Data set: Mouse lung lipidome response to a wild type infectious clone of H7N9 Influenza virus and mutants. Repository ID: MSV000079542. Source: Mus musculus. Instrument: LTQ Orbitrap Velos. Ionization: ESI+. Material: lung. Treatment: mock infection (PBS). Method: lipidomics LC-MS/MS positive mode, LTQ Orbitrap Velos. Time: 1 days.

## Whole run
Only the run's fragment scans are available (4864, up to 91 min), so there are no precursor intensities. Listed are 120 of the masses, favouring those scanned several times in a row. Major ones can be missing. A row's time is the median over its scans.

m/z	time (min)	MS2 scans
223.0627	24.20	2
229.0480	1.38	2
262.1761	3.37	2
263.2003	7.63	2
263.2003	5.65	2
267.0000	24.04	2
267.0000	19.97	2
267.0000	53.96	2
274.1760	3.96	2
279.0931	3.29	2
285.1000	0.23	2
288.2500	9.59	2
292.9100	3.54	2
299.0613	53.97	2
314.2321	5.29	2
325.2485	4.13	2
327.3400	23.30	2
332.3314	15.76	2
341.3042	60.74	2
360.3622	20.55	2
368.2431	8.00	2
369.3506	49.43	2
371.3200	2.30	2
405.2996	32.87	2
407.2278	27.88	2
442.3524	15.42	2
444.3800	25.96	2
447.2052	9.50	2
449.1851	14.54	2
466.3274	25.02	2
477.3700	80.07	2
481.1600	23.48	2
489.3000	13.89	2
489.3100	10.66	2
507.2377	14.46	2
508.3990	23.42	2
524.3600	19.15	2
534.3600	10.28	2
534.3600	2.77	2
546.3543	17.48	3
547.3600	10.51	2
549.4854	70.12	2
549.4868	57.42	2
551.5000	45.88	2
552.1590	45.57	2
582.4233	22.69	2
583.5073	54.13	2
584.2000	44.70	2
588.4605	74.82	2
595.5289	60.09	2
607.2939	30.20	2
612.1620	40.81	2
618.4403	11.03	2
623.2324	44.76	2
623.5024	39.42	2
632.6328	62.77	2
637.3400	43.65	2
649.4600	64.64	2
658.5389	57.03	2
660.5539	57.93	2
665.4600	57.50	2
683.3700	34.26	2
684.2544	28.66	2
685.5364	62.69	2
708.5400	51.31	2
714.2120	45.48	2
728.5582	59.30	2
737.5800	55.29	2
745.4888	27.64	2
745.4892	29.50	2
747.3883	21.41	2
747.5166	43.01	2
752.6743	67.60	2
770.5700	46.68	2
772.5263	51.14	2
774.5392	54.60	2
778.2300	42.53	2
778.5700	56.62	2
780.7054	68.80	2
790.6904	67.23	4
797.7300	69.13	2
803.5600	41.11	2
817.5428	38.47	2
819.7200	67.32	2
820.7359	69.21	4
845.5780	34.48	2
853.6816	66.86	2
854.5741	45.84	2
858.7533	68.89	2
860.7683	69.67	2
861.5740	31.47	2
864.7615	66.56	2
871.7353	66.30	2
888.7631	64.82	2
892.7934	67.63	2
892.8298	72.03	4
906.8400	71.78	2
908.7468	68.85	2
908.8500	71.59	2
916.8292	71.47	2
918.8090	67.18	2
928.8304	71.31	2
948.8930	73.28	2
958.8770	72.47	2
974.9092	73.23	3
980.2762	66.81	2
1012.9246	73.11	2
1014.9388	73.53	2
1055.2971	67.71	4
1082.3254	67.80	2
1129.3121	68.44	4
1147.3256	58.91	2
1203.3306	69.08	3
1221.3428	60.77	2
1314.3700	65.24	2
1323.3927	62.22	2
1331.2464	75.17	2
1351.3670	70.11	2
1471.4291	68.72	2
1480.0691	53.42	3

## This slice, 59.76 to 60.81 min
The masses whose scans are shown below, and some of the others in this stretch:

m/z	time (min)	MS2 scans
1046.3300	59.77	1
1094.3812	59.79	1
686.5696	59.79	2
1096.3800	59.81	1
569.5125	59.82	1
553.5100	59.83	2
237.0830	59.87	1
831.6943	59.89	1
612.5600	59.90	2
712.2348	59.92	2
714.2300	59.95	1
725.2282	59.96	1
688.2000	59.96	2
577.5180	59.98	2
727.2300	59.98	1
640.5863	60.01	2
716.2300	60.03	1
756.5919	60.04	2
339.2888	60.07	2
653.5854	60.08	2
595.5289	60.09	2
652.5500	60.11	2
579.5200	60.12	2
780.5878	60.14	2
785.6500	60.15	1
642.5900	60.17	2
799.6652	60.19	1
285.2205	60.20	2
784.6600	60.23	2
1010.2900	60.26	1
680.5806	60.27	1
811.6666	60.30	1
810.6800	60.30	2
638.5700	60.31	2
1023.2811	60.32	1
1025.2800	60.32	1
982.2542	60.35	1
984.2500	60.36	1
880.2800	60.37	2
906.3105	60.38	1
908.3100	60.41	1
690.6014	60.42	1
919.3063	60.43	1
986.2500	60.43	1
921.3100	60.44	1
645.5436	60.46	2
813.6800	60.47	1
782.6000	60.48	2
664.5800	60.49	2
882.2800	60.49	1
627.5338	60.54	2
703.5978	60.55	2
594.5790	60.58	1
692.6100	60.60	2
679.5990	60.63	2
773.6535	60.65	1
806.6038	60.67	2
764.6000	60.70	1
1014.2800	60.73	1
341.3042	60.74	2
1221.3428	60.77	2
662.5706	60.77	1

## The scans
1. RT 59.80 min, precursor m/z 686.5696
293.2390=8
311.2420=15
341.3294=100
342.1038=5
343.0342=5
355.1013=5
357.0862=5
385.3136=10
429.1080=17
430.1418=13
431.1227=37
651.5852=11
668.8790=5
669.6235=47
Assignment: Best ion formula, uncertain: C43H76NO5+. This scan alone may not settle the call. Some main peaks are unassigned, so the spectrum may be mixed.

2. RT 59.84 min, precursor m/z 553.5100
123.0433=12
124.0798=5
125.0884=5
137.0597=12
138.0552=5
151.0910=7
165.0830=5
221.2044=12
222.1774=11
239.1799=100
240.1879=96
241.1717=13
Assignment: Candidate ion formulas, none certain: C35H70O2P+ 0.19.

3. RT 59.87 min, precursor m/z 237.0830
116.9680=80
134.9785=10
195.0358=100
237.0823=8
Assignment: Reads as inorganic or metal-containing ion. (p = 0.93)

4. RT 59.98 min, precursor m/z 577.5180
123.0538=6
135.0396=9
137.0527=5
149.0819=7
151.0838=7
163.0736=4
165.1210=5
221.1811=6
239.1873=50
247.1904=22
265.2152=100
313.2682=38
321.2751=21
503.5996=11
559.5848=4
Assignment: Best ion formula, uncertain: C37H69O4+. (p = 0.54).
Peaks:
- 265.2152 = C17H29O2+
- 247.1904 = C13H27O4+

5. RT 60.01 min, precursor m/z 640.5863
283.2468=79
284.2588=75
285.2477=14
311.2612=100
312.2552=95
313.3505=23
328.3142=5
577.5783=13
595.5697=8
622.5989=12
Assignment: Best ion formula, uncertain: C39H78NO5+.

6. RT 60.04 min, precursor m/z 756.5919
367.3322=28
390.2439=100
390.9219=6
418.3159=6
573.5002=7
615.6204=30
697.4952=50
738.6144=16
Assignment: The ion is C43H83NO7P+. This scan alone may not settle the call.

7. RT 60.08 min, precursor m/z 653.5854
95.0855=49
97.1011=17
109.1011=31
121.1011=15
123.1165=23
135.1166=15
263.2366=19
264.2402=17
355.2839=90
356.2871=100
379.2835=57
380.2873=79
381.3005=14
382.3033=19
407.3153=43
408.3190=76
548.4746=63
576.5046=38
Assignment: Low-mass fragments fit 135.1166 C10H15+, 123.1165 C9H15+, 121.1011 C9H13+, 109.1011 C8H13+, 97.1011 C7H13+, 95.0855 C7H11+.

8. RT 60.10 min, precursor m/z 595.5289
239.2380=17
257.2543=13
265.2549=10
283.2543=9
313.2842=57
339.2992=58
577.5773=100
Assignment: Best ion formula, uncertain: C37H71O5+. Some main peaks are unassigned, so the spectrum may be mixed.

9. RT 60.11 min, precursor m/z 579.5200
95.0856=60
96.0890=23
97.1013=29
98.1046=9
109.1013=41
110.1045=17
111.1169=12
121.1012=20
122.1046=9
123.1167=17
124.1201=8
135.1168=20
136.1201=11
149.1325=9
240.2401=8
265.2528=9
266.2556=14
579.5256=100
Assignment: Low-mass fragments fit 149.1325 C11H17+, 135.1168 C10H15+, 123.1167 C9H15+, 121.1012 C9H13+, 111.1169 C8H15+, 109.1013 C8H13+, 97.1013 C7H13+, 95.0856 C7H11+.

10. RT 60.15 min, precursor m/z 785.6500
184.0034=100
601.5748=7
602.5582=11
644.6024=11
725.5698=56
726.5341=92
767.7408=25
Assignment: Best ion formula, uncertain: C45H90N2O6P+. This scan alone may not settle the call.

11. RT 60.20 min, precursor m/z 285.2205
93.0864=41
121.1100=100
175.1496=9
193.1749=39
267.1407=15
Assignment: The ion is C20H29O+. This scan alone may not settle the call. Some main peaks are unassigned, so the spectrum may be mixed.

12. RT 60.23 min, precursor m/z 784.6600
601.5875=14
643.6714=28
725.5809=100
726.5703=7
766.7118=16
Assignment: The ion is C46H90NO8+. This scan alone may not settle the call.

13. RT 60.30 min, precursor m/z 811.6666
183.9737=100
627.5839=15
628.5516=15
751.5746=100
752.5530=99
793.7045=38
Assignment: Best ion formula, uncertain: C45H93N2NaO6P+. This scan alone may not settle the call. Some main peaks are unassigned, so the spectrum may be mixed.

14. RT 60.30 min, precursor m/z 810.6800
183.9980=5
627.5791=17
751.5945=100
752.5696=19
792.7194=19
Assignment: Best ion formula, uncertain: C48H92NO8+. This scan alone may not settle the call.

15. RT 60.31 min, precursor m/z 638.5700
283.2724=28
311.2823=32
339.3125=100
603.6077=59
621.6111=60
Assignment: The ion is C39H76NO5+. This scan alone may not settle the call. Some main peaks are unassigned, so the spectrum may be mixed.

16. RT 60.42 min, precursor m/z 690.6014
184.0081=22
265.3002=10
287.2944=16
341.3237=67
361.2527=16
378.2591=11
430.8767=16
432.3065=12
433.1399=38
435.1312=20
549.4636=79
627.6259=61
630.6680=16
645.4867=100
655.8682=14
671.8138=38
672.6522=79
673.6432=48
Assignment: Best ion formula, uncertain: C43H80NO5+. This scan alone may not settle the call. Some main peaks are unassigned, so the spectrum may be mixed.

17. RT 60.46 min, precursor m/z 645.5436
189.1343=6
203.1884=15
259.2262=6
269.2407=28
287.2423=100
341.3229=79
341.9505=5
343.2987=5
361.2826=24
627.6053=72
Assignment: Best ion formula, uncertain: C41H73O5+. This scan alone may not settle the call.

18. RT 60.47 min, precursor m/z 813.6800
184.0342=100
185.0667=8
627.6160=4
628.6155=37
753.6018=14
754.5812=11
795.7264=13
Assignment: Best ion formula, uncertain: C47H94N2O6P+. Another ion of the same compound would help confirm this. Some main peaks are unassigned, so the spectrum may be mixed.

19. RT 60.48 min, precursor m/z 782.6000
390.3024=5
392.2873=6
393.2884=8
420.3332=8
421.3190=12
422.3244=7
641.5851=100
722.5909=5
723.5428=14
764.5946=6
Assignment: Likely the lipid PE O-40:4 (C45H84NO7P, [M+H]+). This scan alone may not settle the call. (p = 0.85).
Peaks:
- 764.5946 = C45H83NO6P+ (loss of H2O)
- 641.5851 = C43H77O3+ (loss of C2H8NO4P)
- 421.3190 = C25H43NO4+•

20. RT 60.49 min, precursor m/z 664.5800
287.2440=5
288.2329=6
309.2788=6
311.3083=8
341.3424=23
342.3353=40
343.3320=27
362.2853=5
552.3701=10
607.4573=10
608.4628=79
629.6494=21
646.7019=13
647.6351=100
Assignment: Best ion formula, uncertain: C41H76NO5+. What was isolated is the M+2 isotope of that ion.

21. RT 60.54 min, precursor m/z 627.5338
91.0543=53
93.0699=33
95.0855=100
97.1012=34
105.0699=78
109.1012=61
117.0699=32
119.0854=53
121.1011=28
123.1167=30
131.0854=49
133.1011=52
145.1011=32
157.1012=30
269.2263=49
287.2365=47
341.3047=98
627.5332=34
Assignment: Best ion formula, uncertain: C41H71O4+.
Peaks:
- 627.5332 = C41H71O4+ (precursor)
- 341.3047 = C21H41O3+
- 287.2365 = C20H31O+
- 269.2263 = C20H29+
- 157.1012 = C12H13+
- 145.1011 = C11H13+
- 133.1011 = C10H13+
- 131.0854 = C10H11+
- 123.1167 = C9H15+
- 121.1011 = C9H13+
- 119.0854 = C9H11+
- 117.0699 = C9H9+
- 109.1012 = C8H13+
- 105.0699 = C8H9+
- 97.1012 = C7H13+
- 95.0855 = C7H11+
- 93.0699 = C7H9+
- 91.0543 = C7H7+

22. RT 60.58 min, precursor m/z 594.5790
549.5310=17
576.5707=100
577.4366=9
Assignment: Best ion formula, uncertain: C38H76NO3+. (p = 0.72).
Peaks:
- 576.5707 = C38H74NO2+ (loss of H2O)

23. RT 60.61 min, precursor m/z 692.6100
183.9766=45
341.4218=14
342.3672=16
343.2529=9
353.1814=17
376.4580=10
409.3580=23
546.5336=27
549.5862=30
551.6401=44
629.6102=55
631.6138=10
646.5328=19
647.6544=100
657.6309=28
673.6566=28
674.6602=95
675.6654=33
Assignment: Reads as inorganic or metal-containing ion. (p = 0.65)

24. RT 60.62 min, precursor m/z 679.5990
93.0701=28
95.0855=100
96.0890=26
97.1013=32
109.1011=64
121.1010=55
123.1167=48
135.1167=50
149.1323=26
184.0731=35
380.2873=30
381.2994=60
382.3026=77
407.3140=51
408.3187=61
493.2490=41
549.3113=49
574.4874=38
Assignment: Low-mass fragments fit 149.1323 C11H17+, 135.1167 C10H15+, 123.1167 C9H15+, 121.1010 C9H13+, 109.1011 C8H13+, 97.1013 C7H13+, 95.0855 C7H11+, 93.0701 C7H9+.

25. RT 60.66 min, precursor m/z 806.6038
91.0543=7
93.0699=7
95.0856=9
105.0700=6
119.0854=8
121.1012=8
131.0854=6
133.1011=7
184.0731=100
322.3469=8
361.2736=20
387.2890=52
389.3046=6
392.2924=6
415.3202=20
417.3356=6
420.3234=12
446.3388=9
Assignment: Best ion formula, uncertain: C47H85NO7P+. (p = 0.69).
Peaks:
- 446.3388 = C24H49NO4P+
- 420.3234 = C22H47NO4P+
- 417.3356 = C27H45O3+
- 415.3202 = C27H43O3+
- 392.2924 = C20H43NO4P+
- 389.3046 = C25H41O3+
- 387.2890 = C25H39O3+
- 361.2736 = C23H37O3+
- 322.3469 = C22H44N+
- 184.0731 = C5H15NO4P+
- 133.1011 = C10H13+
- 131.0854 = C10H11+
- 121.1012 = C9H13+
- 119.0854 = C9H11+
- 105.0700 = C8H9+
- 95.0856 = C7H11+
- 93.0699 = C7H9+
- 91.0543 = C7H7+

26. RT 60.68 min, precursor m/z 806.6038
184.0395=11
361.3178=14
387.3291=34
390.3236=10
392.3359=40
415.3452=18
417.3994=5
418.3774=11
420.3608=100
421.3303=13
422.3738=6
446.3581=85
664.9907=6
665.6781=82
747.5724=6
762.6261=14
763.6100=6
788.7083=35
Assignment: Best ion formula, uncertain: C47H85NO7P+. This scan alone may not settle the call.

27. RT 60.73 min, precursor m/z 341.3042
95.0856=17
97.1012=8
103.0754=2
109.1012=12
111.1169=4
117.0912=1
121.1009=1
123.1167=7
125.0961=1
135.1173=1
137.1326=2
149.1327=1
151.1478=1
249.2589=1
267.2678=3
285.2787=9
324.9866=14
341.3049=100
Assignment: Likely the lipid MG 18:0 (C21H42O4, [M+H-H2O]+). (p = 0.82).
Peaks:
- 341.3049 = C21H41O3+ (precursor)
- 285.2787 = C18H37O2+ (loss of C3H4O)
- 267.2678 = C18H35O+ (loss of C3H6O2)
- 249.2589 = C18H33+ (loss of C3H8O3)
- 151.1478 = C11H19+ (loss of C10H22O3)
- 149.1327 = C11H17+
- 137.1326 = C10H17+
- 135.1173 = C10H15+
- 125.0961 = C8H13O+
- 123.1167 = C9H15+
- 121.1009 = C9H13+
- 117.0912 = C6H13O2+
- 111.1169 = C8H15+
- 109.1012 = C8H13+
- 103.0754 = C5H11O2+
- 97.1012 = C7H13+
- 95.0856 = C7H11+

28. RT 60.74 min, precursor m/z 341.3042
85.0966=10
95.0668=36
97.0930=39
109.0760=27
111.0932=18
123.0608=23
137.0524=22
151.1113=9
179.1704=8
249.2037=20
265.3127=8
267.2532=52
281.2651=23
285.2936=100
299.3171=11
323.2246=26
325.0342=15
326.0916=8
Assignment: Best ion formula, uncertain: C21H41O3+. This scan alone may not settle the call. Some main peaks are unassigned, so the spectrum may be mixed.

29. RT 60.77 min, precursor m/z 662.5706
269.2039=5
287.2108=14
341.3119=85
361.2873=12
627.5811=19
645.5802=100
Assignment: Best ion formula, uncertain: C41H76NO5+. This scan alone may not settle the call. Some main peaks are unassigned, so the spectrum may be mixed.

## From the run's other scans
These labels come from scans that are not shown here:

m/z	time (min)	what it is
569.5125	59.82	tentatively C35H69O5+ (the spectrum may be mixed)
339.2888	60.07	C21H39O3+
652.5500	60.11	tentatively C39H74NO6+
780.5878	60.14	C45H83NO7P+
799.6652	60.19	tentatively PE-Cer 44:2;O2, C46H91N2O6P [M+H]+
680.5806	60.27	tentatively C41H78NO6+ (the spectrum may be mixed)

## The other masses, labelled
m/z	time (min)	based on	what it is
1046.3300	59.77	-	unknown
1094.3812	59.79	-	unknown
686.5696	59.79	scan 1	tentatively C43H76NO5+ (the spectrum may be mixed)
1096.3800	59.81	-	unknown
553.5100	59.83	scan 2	unknown
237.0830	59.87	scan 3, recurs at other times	probably an inorganic or metal-containing ion (perhaps background, or a peak's tail)
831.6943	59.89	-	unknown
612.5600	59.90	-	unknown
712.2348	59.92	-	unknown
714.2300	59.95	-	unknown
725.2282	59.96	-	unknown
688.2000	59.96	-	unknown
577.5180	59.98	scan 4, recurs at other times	tentatively C37H69O4+ (perhaps background, or a peak's tail)
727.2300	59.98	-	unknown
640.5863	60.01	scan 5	tentatively C39H78NO5+
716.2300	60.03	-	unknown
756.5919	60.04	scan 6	probably C43H83NO7P+
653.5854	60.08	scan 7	unknown
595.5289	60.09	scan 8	tentatively C37H71O5+ (the spectrum may be mixed)
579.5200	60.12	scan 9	unknown
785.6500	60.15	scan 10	tentatively C45H90N2O6P+
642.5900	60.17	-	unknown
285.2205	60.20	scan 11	probably C20H29O+ (the spectrum may be mixed)
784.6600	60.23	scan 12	probably C46H90NO8+
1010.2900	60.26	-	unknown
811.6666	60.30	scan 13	tentatively C45H93N2NaO6P+ (the spectrum may be mixed)
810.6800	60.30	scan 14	tentatively C48H92NO8+
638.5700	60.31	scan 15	probably C39H76NO5+ (the spectrum may be mixed)
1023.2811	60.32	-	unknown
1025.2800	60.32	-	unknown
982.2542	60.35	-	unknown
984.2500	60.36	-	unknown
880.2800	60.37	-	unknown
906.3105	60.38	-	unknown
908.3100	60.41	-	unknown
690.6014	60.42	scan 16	tentatively C43H80NO5+ (the spectrum may be mixed)
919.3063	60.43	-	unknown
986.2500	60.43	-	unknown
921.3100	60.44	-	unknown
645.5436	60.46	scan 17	tentatively C41H73O5+
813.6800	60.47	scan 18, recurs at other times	tentatively C47H94N2O6P+ (the spectrum may be mixed) (perhaps background, or a peak's tail)
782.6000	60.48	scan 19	likely PE O-40:4, C45H84NO7P [M+H]+
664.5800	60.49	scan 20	perhaps an isotope peak of C41H76NO5+
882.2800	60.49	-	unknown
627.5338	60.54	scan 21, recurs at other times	tentatively C41H71O4+ (perhaps background, or a peak's tail)
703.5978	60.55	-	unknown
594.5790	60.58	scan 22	tentatively C38H76NO3+
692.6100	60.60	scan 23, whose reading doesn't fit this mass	unknown
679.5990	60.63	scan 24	unknown
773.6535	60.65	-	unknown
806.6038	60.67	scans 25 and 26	tentatively C47H85NO7P+
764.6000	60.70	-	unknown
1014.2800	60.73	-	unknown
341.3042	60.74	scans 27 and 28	likely MG 18:0, C21H42O4 [M+H-H2O]+
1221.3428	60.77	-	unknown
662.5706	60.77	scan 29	tentatively C41H76NO5+ (the spectrum may be mixed)